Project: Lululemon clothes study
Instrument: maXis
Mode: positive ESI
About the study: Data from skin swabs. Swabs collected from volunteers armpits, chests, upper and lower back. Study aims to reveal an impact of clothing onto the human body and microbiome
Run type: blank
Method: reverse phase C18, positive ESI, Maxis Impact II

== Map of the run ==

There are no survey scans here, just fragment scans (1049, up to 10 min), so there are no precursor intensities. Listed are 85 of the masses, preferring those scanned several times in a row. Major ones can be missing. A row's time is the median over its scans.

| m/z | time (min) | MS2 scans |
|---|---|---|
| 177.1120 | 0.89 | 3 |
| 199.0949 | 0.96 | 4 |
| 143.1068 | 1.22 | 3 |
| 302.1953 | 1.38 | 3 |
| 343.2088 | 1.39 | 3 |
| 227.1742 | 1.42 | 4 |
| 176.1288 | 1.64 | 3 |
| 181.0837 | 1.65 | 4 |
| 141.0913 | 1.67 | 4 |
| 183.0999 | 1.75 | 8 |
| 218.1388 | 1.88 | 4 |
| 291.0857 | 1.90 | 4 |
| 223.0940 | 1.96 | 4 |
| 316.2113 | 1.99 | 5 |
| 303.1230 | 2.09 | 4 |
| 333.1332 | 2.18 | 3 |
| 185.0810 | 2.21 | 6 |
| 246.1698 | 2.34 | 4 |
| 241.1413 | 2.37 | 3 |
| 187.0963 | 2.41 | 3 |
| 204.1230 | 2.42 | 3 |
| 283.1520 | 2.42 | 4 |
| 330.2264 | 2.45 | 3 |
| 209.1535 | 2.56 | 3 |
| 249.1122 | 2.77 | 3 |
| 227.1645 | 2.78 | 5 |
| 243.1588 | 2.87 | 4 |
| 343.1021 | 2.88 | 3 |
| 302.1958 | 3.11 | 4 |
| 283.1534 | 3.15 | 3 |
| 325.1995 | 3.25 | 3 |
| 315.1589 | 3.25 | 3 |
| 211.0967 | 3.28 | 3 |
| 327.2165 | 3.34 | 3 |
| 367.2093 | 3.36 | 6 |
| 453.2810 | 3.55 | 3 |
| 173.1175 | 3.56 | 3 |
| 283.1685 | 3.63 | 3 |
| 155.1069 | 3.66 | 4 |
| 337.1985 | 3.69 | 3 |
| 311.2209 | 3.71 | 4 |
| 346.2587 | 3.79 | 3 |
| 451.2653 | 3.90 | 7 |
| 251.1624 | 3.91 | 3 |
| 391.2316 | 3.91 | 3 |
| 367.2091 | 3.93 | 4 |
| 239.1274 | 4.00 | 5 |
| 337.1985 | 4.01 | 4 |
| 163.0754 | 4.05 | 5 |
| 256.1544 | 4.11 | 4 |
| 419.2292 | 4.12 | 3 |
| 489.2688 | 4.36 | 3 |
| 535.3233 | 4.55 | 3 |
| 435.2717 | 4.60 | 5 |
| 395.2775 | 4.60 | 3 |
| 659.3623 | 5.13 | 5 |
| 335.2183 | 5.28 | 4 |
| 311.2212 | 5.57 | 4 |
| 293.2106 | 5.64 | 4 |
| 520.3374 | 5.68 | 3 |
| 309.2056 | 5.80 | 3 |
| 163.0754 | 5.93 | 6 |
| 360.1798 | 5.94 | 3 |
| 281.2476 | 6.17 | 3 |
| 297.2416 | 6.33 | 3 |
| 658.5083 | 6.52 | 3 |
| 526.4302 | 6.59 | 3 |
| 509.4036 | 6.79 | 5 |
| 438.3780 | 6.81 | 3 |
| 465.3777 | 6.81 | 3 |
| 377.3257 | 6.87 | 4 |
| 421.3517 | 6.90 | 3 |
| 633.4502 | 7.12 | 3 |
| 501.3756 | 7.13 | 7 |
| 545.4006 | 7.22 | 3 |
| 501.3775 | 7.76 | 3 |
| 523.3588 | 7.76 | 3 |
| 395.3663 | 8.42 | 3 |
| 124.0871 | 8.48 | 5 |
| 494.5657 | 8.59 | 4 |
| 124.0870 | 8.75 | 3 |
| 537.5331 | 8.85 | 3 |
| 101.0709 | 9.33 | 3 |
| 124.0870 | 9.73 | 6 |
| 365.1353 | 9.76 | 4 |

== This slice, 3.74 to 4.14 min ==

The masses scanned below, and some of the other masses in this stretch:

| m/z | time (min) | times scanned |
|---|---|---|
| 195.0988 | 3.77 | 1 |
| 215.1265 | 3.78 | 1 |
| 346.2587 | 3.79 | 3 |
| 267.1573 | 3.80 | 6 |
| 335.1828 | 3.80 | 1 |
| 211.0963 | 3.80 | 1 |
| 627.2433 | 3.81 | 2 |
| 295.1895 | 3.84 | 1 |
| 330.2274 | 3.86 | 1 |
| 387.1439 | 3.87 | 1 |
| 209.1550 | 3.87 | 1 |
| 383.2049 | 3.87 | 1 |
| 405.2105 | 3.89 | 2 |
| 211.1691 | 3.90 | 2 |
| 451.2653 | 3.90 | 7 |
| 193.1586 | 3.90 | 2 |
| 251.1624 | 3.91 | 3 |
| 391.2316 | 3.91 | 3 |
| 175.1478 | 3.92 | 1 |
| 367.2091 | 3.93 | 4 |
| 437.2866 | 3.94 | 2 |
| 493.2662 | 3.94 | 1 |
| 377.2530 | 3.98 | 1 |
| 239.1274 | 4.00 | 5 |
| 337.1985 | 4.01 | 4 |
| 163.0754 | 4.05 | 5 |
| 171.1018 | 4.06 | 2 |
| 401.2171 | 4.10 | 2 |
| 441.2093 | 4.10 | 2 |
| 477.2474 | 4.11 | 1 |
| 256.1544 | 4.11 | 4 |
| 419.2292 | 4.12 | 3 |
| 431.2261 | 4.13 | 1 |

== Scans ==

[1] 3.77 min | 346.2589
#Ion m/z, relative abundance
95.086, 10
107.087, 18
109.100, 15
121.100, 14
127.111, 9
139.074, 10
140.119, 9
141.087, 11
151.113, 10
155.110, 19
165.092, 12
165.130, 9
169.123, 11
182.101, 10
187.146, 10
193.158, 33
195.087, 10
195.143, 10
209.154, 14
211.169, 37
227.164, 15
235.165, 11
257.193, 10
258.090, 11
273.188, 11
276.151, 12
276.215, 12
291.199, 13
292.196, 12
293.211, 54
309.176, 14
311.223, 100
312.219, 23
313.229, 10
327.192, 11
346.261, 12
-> Ion formula probably C18H36NO5+. Estimated probability 0.54.
Peaks: 95.086: C7H11+; 107.087: C8H11+; 109.100: C8H13+; 121.100: C9H13+; 127.111: C8H15O+; 139.074: C8H11O2+; 151.113: C10H15O+; 165.092: C10H13O2+; 169.123: C10H17O2+; 182.101: C6H16NO5+; 211.169: C13H23O2+; 227.164: C13H23O3+; 257.193: C18H25O+; 276.215: C14H30NO4+; 293.211: C18H29O3+; 311.223: C18H31O4+; 312.219: C17H30NO4+; 346.261: precursor

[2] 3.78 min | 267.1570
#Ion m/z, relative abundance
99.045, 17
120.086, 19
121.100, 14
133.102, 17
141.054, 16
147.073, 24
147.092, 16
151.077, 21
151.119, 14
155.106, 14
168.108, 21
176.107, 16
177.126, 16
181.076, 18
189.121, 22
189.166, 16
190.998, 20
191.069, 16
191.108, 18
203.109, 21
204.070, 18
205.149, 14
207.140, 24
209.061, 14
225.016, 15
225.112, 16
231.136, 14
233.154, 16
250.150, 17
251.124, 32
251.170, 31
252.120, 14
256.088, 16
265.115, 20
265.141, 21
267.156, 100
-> Ion formula C15H23O4+; adduct and structure open. This scan alone may not settle the call. Much of the strong signal is not assigned to this ion.

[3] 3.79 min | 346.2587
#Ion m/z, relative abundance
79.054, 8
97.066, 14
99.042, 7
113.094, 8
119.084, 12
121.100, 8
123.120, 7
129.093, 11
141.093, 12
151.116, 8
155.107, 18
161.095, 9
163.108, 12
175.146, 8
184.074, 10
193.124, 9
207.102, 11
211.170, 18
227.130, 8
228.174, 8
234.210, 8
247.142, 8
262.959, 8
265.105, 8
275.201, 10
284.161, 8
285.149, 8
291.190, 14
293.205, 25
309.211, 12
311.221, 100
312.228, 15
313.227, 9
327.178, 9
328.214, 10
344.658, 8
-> Ion formula probably C18H36NO5+. This scan alone may not settle the call. Estimated probability 0.76.
Structure candidates for C18H32O5 [M+NH4]+, most likely first: CCCCCC1CCCCCC(O)CC(O)C(O)C=CC(=O)O1 0.14; not listed 0.86
Peaks: 79.054: C6H7+; 97.066: C6H9O+; 119.084: C9H11+; 121.100: C9H13+; 155.107: C9H15O2+; 161.095: C11H13O+; 211.170: C13H23O2+; 228.174: C16H22N+; 275.201: C18H27O2+; 311.221: C18H31O4+

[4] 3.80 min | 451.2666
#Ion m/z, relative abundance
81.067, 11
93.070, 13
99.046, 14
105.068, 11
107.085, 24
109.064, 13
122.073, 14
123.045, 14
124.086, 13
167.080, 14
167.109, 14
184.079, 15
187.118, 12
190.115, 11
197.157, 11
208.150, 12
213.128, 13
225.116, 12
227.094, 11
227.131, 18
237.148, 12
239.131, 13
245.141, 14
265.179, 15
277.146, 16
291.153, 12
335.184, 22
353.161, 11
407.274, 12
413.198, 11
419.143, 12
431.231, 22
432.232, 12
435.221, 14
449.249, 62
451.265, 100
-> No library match. No confident formula. Mass differences fit CO2 to 407.274. Low-mass fragments fit 99.046 C5H7O2+.

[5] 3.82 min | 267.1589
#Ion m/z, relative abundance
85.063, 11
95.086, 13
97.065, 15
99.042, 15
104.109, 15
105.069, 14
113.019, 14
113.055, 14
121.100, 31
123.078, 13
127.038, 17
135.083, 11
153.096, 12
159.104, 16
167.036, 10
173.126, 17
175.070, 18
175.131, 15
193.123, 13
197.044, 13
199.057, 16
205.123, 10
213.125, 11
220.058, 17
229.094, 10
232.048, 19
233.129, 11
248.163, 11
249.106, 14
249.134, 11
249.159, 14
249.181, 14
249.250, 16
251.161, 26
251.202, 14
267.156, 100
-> Ion formula probably C15H23O4+. Much of the strong signal is not assigned to this ion.

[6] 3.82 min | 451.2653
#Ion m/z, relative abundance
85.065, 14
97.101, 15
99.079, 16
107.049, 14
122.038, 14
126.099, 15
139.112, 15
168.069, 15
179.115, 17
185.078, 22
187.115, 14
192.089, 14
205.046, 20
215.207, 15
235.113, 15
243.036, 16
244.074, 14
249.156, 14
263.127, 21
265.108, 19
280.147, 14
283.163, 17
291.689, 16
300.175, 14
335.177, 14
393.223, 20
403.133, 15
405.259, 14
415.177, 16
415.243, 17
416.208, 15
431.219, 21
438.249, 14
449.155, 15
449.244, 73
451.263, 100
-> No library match. No confident formula. Mass differences fit 2 H2O to 415.243, CH2O2 to 405.259. Low-mass fragments fit 97.101 C7H13+.

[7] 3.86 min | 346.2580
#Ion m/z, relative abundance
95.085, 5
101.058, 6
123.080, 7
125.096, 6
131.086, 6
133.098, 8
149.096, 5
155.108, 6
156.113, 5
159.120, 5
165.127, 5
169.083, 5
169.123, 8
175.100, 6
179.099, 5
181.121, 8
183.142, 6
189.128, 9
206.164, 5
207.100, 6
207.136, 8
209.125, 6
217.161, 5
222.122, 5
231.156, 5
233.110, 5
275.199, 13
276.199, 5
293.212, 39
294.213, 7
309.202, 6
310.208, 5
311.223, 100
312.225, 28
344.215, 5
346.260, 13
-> C18H36NO5+; most likely C18H32O5 as [M+NH4]+. No structure assigned. Estimated probability 0.91.
Peaks: 95.085: C7H11+; 123.080: C8H11O+; 125.096: C8H13O+; 131.086: C10H11+; 149.096: C10H13O+; 155.108: C9H15O2+; 165.127: C11H17O+; 169.123: C10H17O2+; 181.121: C11H17O2+; 189.128: C13H17O+; 217.161: C15H21O+; 275.199: C18H27O2+; 293.212: C18H29O3+; 311.223: C18H31O4+; 346.260: precursor

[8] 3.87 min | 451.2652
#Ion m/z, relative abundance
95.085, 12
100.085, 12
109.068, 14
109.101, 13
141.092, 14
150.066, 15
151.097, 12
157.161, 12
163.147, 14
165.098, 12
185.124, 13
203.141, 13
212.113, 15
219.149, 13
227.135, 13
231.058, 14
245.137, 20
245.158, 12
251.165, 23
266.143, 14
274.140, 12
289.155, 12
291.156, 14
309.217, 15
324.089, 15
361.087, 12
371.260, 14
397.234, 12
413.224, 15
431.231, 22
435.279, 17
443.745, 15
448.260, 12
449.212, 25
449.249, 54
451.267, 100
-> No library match. No confident formula. Mass differences fit 3 H2O to 397.234. Low-mass fragments fit 100.085 C4H10N3+.

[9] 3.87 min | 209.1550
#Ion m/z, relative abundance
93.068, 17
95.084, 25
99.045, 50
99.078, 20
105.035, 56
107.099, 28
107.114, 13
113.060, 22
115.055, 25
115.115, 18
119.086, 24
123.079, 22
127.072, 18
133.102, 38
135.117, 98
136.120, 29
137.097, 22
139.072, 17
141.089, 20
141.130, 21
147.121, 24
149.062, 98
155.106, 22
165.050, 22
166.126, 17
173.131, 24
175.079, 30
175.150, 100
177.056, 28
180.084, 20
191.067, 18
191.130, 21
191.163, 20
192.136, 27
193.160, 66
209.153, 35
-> Ion formula probably C13H21O2+. This scan alone may not settle the call.

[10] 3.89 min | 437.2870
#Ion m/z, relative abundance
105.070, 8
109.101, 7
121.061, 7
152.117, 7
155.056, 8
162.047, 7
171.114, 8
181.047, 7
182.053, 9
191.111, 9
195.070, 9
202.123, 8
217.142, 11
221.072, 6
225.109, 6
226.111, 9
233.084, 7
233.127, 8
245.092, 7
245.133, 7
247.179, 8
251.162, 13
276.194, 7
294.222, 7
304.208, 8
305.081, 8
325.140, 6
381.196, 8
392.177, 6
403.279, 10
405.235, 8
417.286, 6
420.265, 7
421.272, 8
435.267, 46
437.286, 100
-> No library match. Tentative formulas, best first: C20H41N2O8+ 0.29. Mass differences fit NH3 to 420.265.

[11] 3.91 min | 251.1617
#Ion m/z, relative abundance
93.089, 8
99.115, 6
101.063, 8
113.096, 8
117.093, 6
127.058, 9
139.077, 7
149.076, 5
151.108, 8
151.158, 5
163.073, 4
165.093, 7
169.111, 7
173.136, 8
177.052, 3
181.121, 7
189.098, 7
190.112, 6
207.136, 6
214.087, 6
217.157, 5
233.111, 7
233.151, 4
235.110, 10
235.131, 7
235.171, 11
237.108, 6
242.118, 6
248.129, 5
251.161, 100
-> Ion formula C15H23O3+; adduct and structure open. This scan alone may not settle the call.

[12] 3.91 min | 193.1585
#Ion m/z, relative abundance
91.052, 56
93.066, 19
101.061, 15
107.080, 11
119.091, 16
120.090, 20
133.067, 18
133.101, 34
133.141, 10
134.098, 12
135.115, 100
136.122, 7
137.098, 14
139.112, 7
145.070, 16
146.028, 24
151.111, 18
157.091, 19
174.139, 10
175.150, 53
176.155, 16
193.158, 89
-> C13H21O+; most likely C13H20O as [M+H]+. No structure assigned.

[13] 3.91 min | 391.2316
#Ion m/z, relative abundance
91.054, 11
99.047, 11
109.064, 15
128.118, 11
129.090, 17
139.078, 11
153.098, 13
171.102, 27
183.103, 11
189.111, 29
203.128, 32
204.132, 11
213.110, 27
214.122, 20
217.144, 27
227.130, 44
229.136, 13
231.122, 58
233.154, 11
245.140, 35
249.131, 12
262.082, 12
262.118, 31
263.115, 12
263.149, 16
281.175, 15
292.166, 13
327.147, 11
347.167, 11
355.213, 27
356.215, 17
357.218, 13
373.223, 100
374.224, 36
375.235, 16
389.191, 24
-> Ion formula probably C19H35O8+.
Peaks: 91.054: C7H7+; 109.064: C7H9O+; 129.090: C7H13O2+; 171.102: C9H15O3+; 183.103: C10H15O3+; 189.111: C9H17O4+; 203.128: C10H19O4+; 213.110: C11H17O4+; 217.144: C11H21O4+; 227.130: C12H19O4+; 231.122: C11H19O5+; 245.140: C12H21O5+; 249.131: C11H21O6+; 263.115: C11H19O7+; 263.149: C12H23O6+; 281.175: C16H25O4+; 347.167: C16H27O8+; 355.213: C19H31O6+; 373.223: C19H33O7+

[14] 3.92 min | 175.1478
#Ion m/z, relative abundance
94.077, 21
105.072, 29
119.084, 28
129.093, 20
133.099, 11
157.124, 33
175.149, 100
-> Ion formula probably C13H19+.

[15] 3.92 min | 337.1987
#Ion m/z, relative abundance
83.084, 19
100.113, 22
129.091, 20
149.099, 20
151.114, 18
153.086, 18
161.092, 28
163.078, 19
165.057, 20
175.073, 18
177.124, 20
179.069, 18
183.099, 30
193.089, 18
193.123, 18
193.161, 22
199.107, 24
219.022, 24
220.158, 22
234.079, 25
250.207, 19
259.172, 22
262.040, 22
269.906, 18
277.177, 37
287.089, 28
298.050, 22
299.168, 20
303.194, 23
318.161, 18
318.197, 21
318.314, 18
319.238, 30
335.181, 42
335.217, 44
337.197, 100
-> Ion formula probably C15H25N6O3+. This scan alone may not settle the call.

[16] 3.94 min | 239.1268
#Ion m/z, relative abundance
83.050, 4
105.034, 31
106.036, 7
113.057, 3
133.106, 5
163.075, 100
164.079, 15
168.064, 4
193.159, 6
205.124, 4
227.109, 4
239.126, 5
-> C13H19O4+; most likely C13H18O4 as [M+H]+. No structure assigned. Estimated probability 0.93. Class: Benzene and substituted derivatives. This scan alone may not settle the call.
Peaks: 83.050: C5H7O+; 105.034: C7H5O+; 163.075: C10H11O2+; 239.126: precursor

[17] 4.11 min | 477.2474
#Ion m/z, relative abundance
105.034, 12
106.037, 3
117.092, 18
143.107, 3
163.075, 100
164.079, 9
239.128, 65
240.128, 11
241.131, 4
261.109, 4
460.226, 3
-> Ion formula C26H37O8+; adduct and structure open. Estimated probability 0.99. Class: Benzene and substituted derivatives.
Peaks: 105.034: C7H5O+; 117.092: C6H13O2+; 163.075: C10H11O2+; 239.128: C13H19O4+

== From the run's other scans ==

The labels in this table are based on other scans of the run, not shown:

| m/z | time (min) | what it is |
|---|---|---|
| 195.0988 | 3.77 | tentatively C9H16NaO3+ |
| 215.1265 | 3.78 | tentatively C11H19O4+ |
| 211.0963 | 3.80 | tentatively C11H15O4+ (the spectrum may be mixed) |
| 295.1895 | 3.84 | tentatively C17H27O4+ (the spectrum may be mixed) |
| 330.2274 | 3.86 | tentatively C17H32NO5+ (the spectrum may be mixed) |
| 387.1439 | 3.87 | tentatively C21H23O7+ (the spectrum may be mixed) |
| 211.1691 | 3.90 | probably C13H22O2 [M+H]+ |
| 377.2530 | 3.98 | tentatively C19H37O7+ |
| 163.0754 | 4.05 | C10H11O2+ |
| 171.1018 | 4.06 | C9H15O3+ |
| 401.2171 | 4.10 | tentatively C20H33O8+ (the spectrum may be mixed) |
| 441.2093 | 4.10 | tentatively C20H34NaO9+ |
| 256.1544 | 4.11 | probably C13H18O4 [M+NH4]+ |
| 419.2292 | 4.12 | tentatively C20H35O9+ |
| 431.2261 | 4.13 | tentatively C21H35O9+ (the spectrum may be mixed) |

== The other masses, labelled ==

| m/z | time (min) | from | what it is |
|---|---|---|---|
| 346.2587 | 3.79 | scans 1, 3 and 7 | probably C18H32O5 [M+NH4]+ |
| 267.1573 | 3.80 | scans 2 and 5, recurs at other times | probably C15H23O4+ (the spectrum may be mixed) (perhaps background, or a peak's tail) |
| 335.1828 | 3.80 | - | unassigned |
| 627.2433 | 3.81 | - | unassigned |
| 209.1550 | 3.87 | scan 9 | tentatively C13H21O2+ |
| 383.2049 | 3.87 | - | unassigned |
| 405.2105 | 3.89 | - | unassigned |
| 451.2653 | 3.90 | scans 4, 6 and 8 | unassigned |
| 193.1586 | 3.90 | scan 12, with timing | probably [M+H-H2O]+ of the molecule that gives 211.1691 (C13H22O2) |
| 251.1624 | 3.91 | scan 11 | probably C15H23O3+ |
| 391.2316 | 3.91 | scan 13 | tentatively C19H35O8+ |
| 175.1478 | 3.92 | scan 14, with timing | probably [M+H-2H2O]+ of the molecule that gives 211.1691 (C13H22O2) |
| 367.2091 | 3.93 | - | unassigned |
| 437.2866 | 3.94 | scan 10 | unassigned |
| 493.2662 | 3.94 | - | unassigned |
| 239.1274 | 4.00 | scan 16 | probably C13H18O4 [M+H]+ |
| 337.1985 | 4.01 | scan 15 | tentatively C15H25N6O3+ |
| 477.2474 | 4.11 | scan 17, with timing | probably [2M+H]+ of the molecule that gives 256.1544 (C13H18O4) |

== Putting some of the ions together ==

- At 3.90 min, 3 masses probably come from one molecule, C13H22O2: 211.1691 [M+H]+, 193.1586 [M+H-H2O]+ and 175.1478 [M+H-2H2O]+.
- At 4.11 min, 2 masses probably come from one molecule, C13H18O4: 256.1544 [M+NH4]+ and 477.2474 [2M+H]+.